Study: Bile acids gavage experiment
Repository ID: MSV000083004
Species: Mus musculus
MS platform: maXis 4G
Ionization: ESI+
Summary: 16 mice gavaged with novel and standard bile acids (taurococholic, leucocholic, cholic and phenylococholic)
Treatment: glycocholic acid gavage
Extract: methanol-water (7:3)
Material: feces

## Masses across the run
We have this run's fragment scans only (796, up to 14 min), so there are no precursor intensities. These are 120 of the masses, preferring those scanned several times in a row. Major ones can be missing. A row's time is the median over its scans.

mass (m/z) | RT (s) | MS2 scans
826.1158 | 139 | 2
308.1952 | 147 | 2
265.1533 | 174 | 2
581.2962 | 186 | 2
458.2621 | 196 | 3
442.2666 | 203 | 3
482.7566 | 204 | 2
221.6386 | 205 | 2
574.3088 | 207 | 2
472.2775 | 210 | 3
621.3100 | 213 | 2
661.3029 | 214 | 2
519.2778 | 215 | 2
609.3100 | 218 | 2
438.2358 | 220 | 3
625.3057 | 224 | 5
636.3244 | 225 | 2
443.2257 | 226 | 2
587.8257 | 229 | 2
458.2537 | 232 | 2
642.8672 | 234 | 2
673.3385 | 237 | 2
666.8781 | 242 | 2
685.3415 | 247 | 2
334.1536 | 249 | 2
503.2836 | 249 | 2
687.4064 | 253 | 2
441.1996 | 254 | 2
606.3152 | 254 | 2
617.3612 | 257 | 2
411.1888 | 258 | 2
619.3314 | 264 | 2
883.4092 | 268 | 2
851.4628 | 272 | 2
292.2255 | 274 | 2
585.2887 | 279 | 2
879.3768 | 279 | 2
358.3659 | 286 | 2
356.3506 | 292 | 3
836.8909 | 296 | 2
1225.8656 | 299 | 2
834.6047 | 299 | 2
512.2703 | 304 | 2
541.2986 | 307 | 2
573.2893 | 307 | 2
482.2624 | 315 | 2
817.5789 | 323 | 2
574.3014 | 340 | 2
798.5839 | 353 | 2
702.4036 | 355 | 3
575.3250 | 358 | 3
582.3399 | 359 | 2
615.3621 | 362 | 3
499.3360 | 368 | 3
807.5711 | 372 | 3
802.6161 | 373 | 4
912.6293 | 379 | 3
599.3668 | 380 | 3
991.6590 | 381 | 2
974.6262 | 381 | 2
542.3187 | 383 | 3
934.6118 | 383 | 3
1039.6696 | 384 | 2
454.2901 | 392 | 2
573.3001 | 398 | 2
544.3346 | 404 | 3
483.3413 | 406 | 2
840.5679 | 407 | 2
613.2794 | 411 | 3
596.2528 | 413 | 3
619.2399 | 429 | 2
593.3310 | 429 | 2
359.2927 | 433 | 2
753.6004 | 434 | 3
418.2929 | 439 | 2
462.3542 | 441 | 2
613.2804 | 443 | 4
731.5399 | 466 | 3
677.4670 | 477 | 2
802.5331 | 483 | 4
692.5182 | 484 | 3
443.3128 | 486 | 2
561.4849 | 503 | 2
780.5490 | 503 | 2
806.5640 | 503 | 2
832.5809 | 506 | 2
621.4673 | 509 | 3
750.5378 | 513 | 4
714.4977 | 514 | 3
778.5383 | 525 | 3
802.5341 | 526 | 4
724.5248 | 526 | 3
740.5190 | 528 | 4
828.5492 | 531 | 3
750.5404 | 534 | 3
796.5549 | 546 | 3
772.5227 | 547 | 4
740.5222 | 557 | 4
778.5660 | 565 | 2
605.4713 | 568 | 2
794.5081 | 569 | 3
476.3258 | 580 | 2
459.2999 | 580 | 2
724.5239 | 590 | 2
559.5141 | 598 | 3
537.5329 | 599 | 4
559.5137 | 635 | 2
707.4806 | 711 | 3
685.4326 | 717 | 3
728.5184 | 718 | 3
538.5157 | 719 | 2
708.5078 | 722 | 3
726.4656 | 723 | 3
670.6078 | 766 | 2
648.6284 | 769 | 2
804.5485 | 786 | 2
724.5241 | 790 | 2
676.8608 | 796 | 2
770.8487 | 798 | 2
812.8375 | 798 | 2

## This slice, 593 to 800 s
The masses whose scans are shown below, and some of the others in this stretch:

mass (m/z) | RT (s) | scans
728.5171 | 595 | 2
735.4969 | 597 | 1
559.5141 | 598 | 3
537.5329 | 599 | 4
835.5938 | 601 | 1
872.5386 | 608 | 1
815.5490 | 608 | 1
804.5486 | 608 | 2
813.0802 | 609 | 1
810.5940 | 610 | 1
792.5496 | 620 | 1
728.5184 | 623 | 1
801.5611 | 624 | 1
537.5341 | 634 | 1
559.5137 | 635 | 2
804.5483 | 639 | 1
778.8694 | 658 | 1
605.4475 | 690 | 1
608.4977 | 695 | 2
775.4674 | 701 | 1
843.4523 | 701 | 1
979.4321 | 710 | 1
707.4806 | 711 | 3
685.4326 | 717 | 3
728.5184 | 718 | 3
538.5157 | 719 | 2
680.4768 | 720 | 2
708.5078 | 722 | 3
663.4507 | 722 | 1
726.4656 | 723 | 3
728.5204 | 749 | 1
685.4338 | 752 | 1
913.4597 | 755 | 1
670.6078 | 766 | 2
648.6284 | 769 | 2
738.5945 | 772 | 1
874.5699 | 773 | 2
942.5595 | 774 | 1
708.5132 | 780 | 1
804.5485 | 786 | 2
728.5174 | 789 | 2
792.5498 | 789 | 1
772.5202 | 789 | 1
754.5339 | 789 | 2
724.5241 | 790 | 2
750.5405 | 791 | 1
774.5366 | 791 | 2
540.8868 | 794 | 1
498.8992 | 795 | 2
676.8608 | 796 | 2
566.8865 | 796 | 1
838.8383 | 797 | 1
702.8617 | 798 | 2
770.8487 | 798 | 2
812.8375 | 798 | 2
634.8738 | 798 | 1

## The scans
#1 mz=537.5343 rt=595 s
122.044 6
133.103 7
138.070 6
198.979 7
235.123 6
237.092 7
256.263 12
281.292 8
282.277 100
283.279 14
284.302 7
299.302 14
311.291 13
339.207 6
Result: Tentatively N-[2-(hexadecanoylamino)ethyl]hexadecanamide, CCCCCCCCCCCCCCCC(=O)NCCNC(=O)CCCCCCCCCCCCCCC or a related isomer (C34H68N2O2, [M+H]+). Confidence 0.66.
Assigned peaks: m/z 133.103 C10H13+; m/z 256.263 C16H34NO+; m/z 282.277 C18H36NO+

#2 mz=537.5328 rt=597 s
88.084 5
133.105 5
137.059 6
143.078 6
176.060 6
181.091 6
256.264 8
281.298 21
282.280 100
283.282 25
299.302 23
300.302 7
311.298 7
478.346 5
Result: Tentatively N-[2-(hexadecanoylamino)ethyl]hexadecanamide, CCCCCCCCCCCCCCCC(=O)NCCNC(=O)CCCCCCCCCCCCCCC or a related isomer (C34H68N2O2, [M+H]+). Confidence 0.68. Class: Fatty Acyls.
Assigned peaks: m/z 137.059 C8H9O2+; m/z 256.264 C16H34NO+; m/z 282.280 C18H36NO+

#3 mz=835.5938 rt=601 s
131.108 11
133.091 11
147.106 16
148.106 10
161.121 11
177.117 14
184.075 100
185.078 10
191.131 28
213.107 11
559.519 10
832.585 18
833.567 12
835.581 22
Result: Tentative composition C47H84N2O8P+.
Assigned peaks: m/z 131.108 C7H15O2+

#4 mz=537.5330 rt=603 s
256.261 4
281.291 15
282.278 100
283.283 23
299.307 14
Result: Tentatively N-[2-(hexadecanoylamino)ethyl]hexadecanamide, CCCCCCCCCCCCCCCC(=O)NCCNC(=O)CCCCCCCCCCCCCCC or a related isomer (C34H68N2O2, [M+H]+). A better scan would help confirm this. Confidence 0.70.
Assigned peaks: m/z 282.278 C18H36NO+; m/z 299.307 C18H39N2O+

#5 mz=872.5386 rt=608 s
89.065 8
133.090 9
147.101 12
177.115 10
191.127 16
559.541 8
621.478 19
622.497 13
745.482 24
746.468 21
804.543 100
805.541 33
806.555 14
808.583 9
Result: Tentative composition C47H80NNaO10P+. Another ion of the same compound would help confirm this. Confidence 0.58.
Assigned peaks: m/z 147.101 C7H15O3+; m/z 191.127 C9H19O4+

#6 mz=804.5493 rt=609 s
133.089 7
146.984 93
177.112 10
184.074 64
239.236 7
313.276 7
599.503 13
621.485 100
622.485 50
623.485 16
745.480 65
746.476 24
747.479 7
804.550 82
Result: Ion C44H80NNaO8P+, likely [M+Na]+ of C44H80NO8P; structure open. Confidence 0.80. Class: Glycerophospholipids.
Assigned peaks: m/z 146.984 C4H4O4P+; m/z 239.236 C16H31O+; m/z 313.276 C19H37O3+; m/z 745.480 C41H71NaO8P+ (loss of C3H9N); m/z 746.476 C40H70NNaO8P+ (loss of C4H10); m/z 804.550 C44H80NNaO8P+ precursor

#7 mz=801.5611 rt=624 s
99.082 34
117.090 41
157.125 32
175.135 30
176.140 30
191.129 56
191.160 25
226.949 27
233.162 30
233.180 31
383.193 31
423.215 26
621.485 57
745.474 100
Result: Tentative composition C44H82O10P+. Another ion of the same compound would help confirm this.

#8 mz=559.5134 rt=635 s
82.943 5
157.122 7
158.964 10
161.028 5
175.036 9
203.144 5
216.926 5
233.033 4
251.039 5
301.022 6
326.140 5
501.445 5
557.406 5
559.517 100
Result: Composition C34H68N2NaO2+; not identified further. Another ion of the same compound would help confirm this.

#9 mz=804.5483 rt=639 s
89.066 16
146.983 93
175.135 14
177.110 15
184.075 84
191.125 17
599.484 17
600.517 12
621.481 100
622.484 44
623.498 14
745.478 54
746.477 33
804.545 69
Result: Losses from the precursor: C3H9N to 745.478. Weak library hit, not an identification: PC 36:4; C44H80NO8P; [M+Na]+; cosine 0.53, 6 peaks.

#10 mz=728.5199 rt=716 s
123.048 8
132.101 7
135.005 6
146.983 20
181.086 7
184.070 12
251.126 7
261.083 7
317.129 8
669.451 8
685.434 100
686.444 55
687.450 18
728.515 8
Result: Tentative composition C40H75NO8P+. Some main peaks are unassigned, so the spectrum may be mixed.

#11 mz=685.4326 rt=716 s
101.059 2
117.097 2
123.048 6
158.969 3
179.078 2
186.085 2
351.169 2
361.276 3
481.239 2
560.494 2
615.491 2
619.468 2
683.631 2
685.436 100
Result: Tentative composition C42H63NaO4P+. Another ion of the same compound would help confirm this.

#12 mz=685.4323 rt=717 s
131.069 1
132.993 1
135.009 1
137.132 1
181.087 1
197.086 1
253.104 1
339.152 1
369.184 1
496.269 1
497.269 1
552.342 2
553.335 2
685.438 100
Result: Tentative composition C42H63NaO4P+. Another ion of the same compound would help confirm this.

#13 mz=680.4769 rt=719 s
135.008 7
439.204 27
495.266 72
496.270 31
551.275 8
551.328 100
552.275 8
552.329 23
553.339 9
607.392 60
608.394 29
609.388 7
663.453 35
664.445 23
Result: [M+NH4]+ of C42H63O4P, probably Tris(2,4-di-tert-butylphenyl)phosphate, CC(C)(C)c1ccc(OP(=O)(Oc2ccc(C(C)(C)C)cc2C(C)(C)C)Oc2ccc(C(C)(C)C)cc2C(C)(C)C)c(C(C)(C)C)c1. Confidence 0.77. Class: Organic phosphoric acids and derivatives.
Candidates for C42H63O4P [M+NH4]+, with the chance of each: 77% Tris(2,4-di-tert-butylphenyl)phosphate, CC(C)(C)c1ccc(OP(=O)(Oc2ccc(C(C)(C)C)cc2C(C)(C)C)Oc2ccc(C(C)(C)C)cc2C(C)(C)C)c(C(C)(C)C)c1; 23% none of these
Assigned peaks: m/z 439.204 C26H32O4P+; m/z 495.266 C30H40O4P+ (loss of C12H27N); m/z 551.328 C34H48O4P+ (loss of C8H19N); m/z 607.392 C38H56O4P+ (loss of C4H11N); m/z 663.453 C42H64O4P+ (loss of NH3)

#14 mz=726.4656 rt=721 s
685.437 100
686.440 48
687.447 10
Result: Formula candidates: C39H69NO9P+, score 0.11.

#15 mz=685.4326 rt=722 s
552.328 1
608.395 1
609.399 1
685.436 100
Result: Appears at about the same time as scan 13, and the two masses fit one molecule, C42H63O4P, as [M+NH4]+ there and [M+Na]+ here. That would make the ion C42H63NaO4P+.

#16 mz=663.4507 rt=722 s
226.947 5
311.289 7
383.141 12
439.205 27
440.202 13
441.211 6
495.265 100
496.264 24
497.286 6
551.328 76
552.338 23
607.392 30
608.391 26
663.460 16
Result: Elutes with scan 13, and together they fit one molecule, C42H63O4P, as [M+NH4]+ there and [M+H]+ here. [M+H]+, C42H63O4P, CC(C)(C)c1ccc(OP(=O)(Oc2ccc(C(C)(C)C)cc2C(C)(C)C)Oc2ccc(C(C)(C)C)cc2C(C)(C)C)c(C(C)(C)C)c1, Tris(2,4-di-tert-butylphenyl)phosphate [level 2]. Class: Organic acids and derivatives > Organic phosphoric acids and derivatives.
Assigned peaks: m/z 383.141 C22H24O4P+; m/z 439.205 C26H32O4P+; m/z 495.265 C30H40O4P+ (loss of C12H24); m/z 551.328 C34H48O4P+ (loss of C8H16); m/z 552.338 C34H49O4P+•; m/z 607.392 C38H56O4P+ (loss of C4H8); m/z 663.460 C42H64O4P+ precursor

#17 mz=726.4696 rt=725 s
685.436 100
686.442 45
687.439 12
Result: Formula candidates: C46H64NO6+, score 0.10.

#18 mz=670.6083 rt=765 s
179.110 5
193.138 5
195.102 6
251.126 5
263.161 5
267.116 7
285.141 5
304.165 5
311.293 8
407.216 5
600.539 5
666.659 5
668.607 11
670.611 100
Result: Composition C42H81NNaO3+; not identified further. Another ion of the same compound would help confirm this.

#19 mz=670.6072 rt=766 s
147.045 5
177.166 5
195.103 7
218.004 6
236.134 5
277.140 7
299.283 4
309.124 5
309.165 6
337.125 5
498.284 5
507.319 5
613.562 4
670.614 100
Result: Tentative composition C42H81NNaO3+. Another ion of the same compound would help confirm this.

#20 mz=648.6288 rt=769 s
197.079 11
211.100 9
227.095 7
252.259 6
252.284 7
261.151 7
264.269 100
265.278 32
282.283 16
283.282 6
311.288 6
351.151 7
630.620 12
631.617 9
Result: Tentatively the lipid Cer 42:2;O2 (C42H81NO3, [M+H]+). Confidence 0.56.
Assigned peaks: m/z 264.269 C18H34N+; m/z 630.620 C42H80NO2+ (loss of H2O)

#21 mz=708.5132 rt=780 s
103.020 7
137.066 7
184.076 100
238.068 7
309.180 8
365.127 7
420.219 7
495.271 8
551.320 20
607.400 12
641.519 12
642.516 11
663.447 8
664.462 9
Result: Ion C37H75NO9P+, likely [M+H]+ of C37H74NO9P; structure open. Confidence 0.71. Class: Glycerophospholipids.
Candidates for C37H75NO9P [M]+, with the chance of each: 14% CCCCCCCCCCCCCCCC(=O)OCC(COP(=O)(O)OCC[N+](C)(C)C)OC(=O)CCCCCCCCCCCOC; 86% none of these
Assigned peaks: m/z 184.076 C12H10NO+; m/z 495.271 C23H44O9P+; m/z 607.400 C31H60O9P+ (loss of C6H15N)

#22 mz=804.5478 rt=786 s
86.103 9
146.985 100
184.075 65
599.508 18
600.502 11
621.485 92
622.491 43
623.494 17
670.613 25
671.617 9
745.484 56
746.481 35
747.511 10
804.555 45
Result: Ion C44H80NNaO8P+, likely [M+Na]+ of C44H80NO8P; structure open. Confidence 0.79. Class: Glycerophospholipids.
Assigned peaks: m/z 146.985 C4H4O4P+; m/z 184.075 C12H10NO+; m/z 600.502 C38H66NO4+; m/z 745.484 C41H71NaO8P+ (loss of C3H9N); m/z 746.481 C41H72NaO8P+•; m/z 804.555 C44H80NNaO8P+ precursor

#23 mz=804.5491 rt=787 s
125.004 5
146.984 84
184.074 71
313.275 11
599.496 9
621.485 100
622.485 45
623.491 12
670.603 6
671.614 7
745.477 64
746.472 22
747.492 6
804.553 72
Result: Ion C44H80NNaO8P+, likely [M+Na]+ of C44H80NO8P; structure open. Confidence 0.81. Class: Glycerophospholipids.
Assigned peaks: m/z 146.984 C4H4O4P+; m/z 313.275 C19H37O3+; m/z 745.477 C41H71NaO8P+ (loss of C3H9N); m/z 746.472 C40H70NNaO8P+ (loss of C4H10); m/z 747.492 C41H73NaO8P+ (loss of C3H7N); m/z 804.553 C44H80NNaO8P+ precursor

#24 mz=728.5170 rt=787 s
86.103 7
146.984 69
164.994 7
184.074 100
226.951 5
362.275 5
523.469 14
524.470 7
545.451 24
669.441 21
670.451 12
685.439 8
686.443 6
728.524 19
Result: Ion C40H75NO8P+, likely [M+H]+ of C40H74NO8P; structure open. Confidence 0.86. Class: Glycerophospholipids.
Assigned peaks: m/z 146.984 C4H4O4P+; m/z 164.994 C4H6O5P+; m/z 184.074 C5H15NO4P+; m/z 524.470 C32H62NO4+; m/z 670.451 C36H65NO8P+ (loss of C4H10); m/z 728.524 C40H75NO8P+ precursor

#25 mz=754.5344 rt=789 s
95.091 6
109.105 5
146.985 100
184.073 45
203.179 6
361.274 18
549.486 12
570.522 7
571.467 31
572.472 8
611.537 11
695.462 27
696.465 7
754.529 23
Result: Tentatively the lipid PC 34:4 (C42H77NO8P, [M]+). Confidence 0.60.
Assigned peaks: m/z 146.985 C4H4O4P+; m/z 184.073 C5H15NO4P+; m/z 203.179 C15H23+; m/z 361.274 C23H37O3+; m/z 549.486 C35H65O4+; m/z 695.462 C39H68O8P+ (loss of C3H9N)

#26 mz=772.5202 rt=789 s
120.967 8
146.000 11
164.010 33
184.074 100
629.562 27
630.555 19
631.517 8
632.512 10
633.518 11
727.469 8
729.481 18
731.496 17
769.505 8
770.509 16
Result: Tentative composition C43H76NNaO7P+. Confidence 0.90. Class: Glycerophospholipids. Another ion of the same compound would help confirm this.
Assigned peaks: m/z 146.000 C4H5NO3P+; m/z 631.517 C38H73NaO3P+ (loss of C5H3NO4); m/z 632.512 C37H72NNaO3P+ (loss of C6H4O4); m/z 727.469 C41H69NaO7P+ (loss of C2H7N); m/z 729.481 C41H71NaO7P+ (loss of C2H5N); m/z 731.496 C41H73NaO7P+ (loss of C2H3N)

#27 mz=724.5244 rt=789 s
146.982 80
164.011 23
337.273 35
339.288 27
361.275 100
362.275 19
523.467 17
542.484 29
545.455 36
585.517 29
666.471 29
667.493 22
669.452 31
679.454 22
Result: Tentative composition C39H76NNaO7P+. Confidence 0.66.
Assigned peaks: m/z 146.982 C2H5NaO4P+

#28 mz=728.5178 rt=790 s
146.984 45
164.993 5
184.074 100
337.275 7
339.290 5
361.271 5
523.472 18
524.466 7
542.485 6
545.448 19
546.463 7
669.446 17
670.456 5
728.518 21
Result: Tentative composition C38H76NNaO8P+. Confidence 0.87. Class: Glycerophospholipids.
Assigned peaks: m/z 146.984 C4H4O4P+; m/z 164.993 C2H7NaO5P+; m/z 337.275 C21H37O3+; m/z 361.271 C21H38NaO3+; m/z 669.446 C35H67NaO8P+ (loss of C3H9N); m/z 728.518 C38H76NNaO8P+ precursor

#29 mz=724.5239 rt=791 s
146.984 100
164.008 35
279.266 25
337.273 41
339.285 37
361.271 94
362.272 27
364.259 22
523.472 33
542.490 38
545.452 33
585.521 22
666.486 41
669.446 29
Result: Tentative composition C39H76NNaO7P+. Confidence 0.66.
Assigned peaks: m/z 146.984 C4H4O4P+; m/z 164.008 C2H8NNaO4P+; m/z 279.266 C17H36NaO+; m/z 339.285 C19H40NaO3+; m/z 545.452 C33H62NaO4+ (loss of C6H14NO3P); m/z 585.521 C37H70NaO3+ (loss of C2H6NO4P)

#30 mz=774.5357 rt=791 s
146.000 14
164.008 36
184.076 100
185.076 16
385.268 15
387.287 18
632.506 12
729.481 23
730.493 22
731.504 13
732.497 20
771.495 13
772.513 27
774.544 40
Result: Tentative composition C45H77NO7P+. A better scan would help confirm this. Confidence 0.73.
Assigned peaks: m/z 146.000 C4H5NO3P+; m/z 184.076 C12H10NO+; m/z 729.481 C43H70O7P+ (loss of C2H7N); m/z 730.493 C43H71O7P+•; m/z 731.504 C43H72O7P+ (loss of C2H5N); m/z 732.497 C42H71NO7P+ (loss of C3H6); m/z 774.544 C45H77NO7P+ precursor

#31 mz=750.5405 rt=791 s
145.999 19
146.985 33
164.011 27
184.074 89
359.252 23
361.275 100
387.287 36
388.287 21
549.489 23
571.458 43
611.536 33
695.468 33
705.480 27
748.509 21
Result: Tentative composition C43H77NO7P+. Confidence 0.58.
Assigned peaks: m/z 145.999 C4H5NO3P+; m/z 146.985 C4H4O4P+; m/z 164.011 C4H7NO4P+; m/z 184.074 C5H15NO4P+; m/z 361.275 C23H37O3+; m/z 388.287 C24H38NO3+; m/z 549.489 C35H65O4+

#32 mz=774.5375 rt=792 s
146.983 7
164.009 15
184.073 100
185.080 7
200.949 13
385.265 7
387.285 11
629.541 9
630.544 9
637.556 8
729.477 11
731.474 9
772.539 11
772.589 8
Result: Tentative composition C45H77NO7P+. Confidence 0.75. Class: Glycerophospholipids.
Assigned peaks: m/z 184.073 C5H15NO4P+; m/z 637.556 C43H73O3+ (loss of C2H4NO4P)

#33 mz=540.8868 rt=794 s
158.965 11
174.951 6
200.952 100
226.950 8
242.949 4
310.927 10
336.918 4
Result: Reads as inorganic or metal-containing ion. Confidence 0.80.

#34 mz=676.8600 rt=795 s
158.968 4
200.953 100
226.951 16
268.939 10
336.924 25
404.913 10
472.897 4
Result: Reads as inorganic or metal-containing ion. Confidence 0.80.

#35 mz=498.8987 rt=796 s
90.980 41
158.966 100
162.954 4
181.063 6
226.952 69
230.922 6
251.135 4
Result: Reads as salt cluster ion. Confidence 0.96.

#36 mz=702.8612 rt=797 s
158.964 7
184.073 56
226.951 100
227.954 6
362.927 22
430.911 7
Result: Reads as salt cluster ion. A better scan would help confirm this. Confidence 0.89.

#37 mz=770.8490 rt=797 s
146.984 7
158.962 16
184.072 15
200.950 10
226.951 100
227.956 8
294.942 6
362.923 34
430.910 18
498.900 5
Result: Reads as salt cluster ion. A better scan would help confirm this. Confidence 0.88.

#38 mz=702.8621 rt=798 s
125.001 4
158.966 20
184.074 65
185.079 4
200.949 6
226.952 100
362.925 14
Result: Reads as salt cluster ion. A better scan would help confirm this. Confidence 0.89.

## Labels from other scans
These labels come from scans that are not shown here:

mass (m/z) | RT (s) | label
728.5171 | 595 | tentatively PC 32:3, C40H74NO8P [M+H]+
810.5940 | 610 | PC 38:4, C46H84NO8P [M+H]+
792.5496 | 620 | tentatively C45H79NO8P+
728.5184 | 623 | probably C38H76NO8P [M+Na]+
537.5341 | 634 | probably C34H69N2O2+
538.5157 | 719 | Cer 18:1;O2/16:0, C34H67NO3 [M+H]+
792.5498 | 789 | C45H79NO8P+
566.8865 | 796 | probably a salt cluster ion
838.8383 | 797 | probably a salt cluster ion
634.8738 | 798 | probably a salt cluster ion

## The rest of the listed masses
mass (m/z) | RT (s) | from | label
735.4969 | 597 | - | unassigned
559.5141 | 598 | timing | probably [M+Na]+ of the molecule that gives 537.5329 (tentatively N-[2-(hexadecanoylamino)ethyl]hexadecanamide or an isomer), usually a lab contaminant
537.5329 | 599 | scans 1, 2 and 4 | tentatively N-[2-(hexadecanoylamino)ethyl]hexadecanamide or an isomer, C34H68N2O2 [M+H]+, usually a lab contaminant
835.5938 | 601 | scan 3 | tentatively C47H84N2O8P+
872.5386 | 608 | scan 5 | tentatively C47H80NNaO10P+
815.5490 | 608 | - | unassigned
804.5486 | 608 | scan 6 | probably C44H80NO8P [M+Na]+
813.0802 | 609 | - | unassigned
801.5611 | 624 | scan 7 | tentatively C44H82O10P+
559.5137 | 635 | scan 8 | probably C34H68N2NaO2+
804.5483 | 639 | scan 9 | unassigned
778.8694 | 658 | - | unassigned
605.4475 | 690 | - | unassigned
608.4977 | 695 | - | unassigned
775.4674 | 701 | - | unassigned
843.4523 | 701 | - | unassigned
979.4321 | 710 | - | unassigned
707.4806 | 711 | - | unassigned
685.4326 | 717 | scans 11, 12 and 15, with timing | probably [M+Na]+ of the molecule that gives 663.4507 (putatively Tris(2,4-di-tert-butylphenyl)phosphate), usually a lab contaminant
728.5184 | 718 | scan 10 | tentatively C40H75NO8P+ (the spectrum may be mixed)
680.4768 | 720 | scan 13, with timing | probably [M+NH4]+ of the molecule that gives 663.4507 (putatively Tris(2,4-di-tert-butylphenyl)phosphate), usually a lab contaminant
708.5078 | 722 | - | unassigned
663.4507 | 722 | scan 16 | putatively Tris(2,4-di-tert-butylphenyl)phosphate, C42H63O4P [M+H]+, usually a lab contaminant
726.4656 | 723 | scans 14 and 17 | unassigned
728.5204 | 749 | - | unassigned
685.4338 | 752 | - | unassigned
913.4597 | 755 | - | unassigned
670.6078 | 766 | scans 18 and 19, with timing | probably [M+Na]+ of the molecule that gives 648.6284 (tentatively Cer 42:2;O2)
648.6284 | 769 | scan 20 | tentatively Cer 42:2;O2, C42H81NO3 [M+H]+
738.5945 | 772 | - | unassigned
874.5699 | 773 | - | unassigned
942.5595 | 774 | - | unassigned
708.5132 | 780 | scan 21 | probably C37H74NO9P [M+H]+
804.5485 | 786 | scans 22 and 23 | probably C44H80NO8P [M+Na]+
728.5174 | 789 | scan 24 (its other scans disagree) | probably C40H74NO8P [M+H]+
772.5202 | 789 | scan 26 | tentatively C43H76NNaO7P+
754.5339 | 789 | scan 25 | tentatively PC 34:4, C42H77NO8P [M]+
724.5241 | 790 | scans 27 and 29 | tentatively C39H76NNaO7P+
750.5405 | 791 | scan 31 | tentatively C43H77NO7P+
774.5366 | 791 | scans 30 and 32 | tentatively C45H77NO7P+
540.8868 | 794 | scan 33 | probably an inorganic or metal-containing ion
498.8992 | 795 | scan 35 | probably a salt cluster ion
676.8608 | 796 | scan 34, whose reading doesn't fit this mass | unassigned
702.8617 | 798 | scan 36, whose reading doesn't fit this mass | unassigned
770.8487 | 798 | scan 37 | probably a salt cluster ion
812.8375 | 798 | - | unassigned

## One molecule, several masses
- At 599 s, 2 masses probably come from one molecule, tentatively N-[2-(hexadecanoylamino)ethyl]hexadecanamide or an isomer (C34H68N2O2), usually a lab contaminant: 537.5329 [M+H]+ and 559.5141 [M+Na]+.
- At 722 s, 3 masses probably come from one molecule, putatively Tris(2,4-di-tert-butylphenyl)phosphate (C42H63O4P), usually a lab contaminant: 663.4507 [M+H]+, 685.4326 [M+Na]+ and 680.4768 [M+NH4]+.
- At 769 s, 2 masses probably come from one molecule, tentatively Cer 42:2;O2 (C42H81NO3): 648.6284 [M+H]+ and 670.6078 [M+Na]+.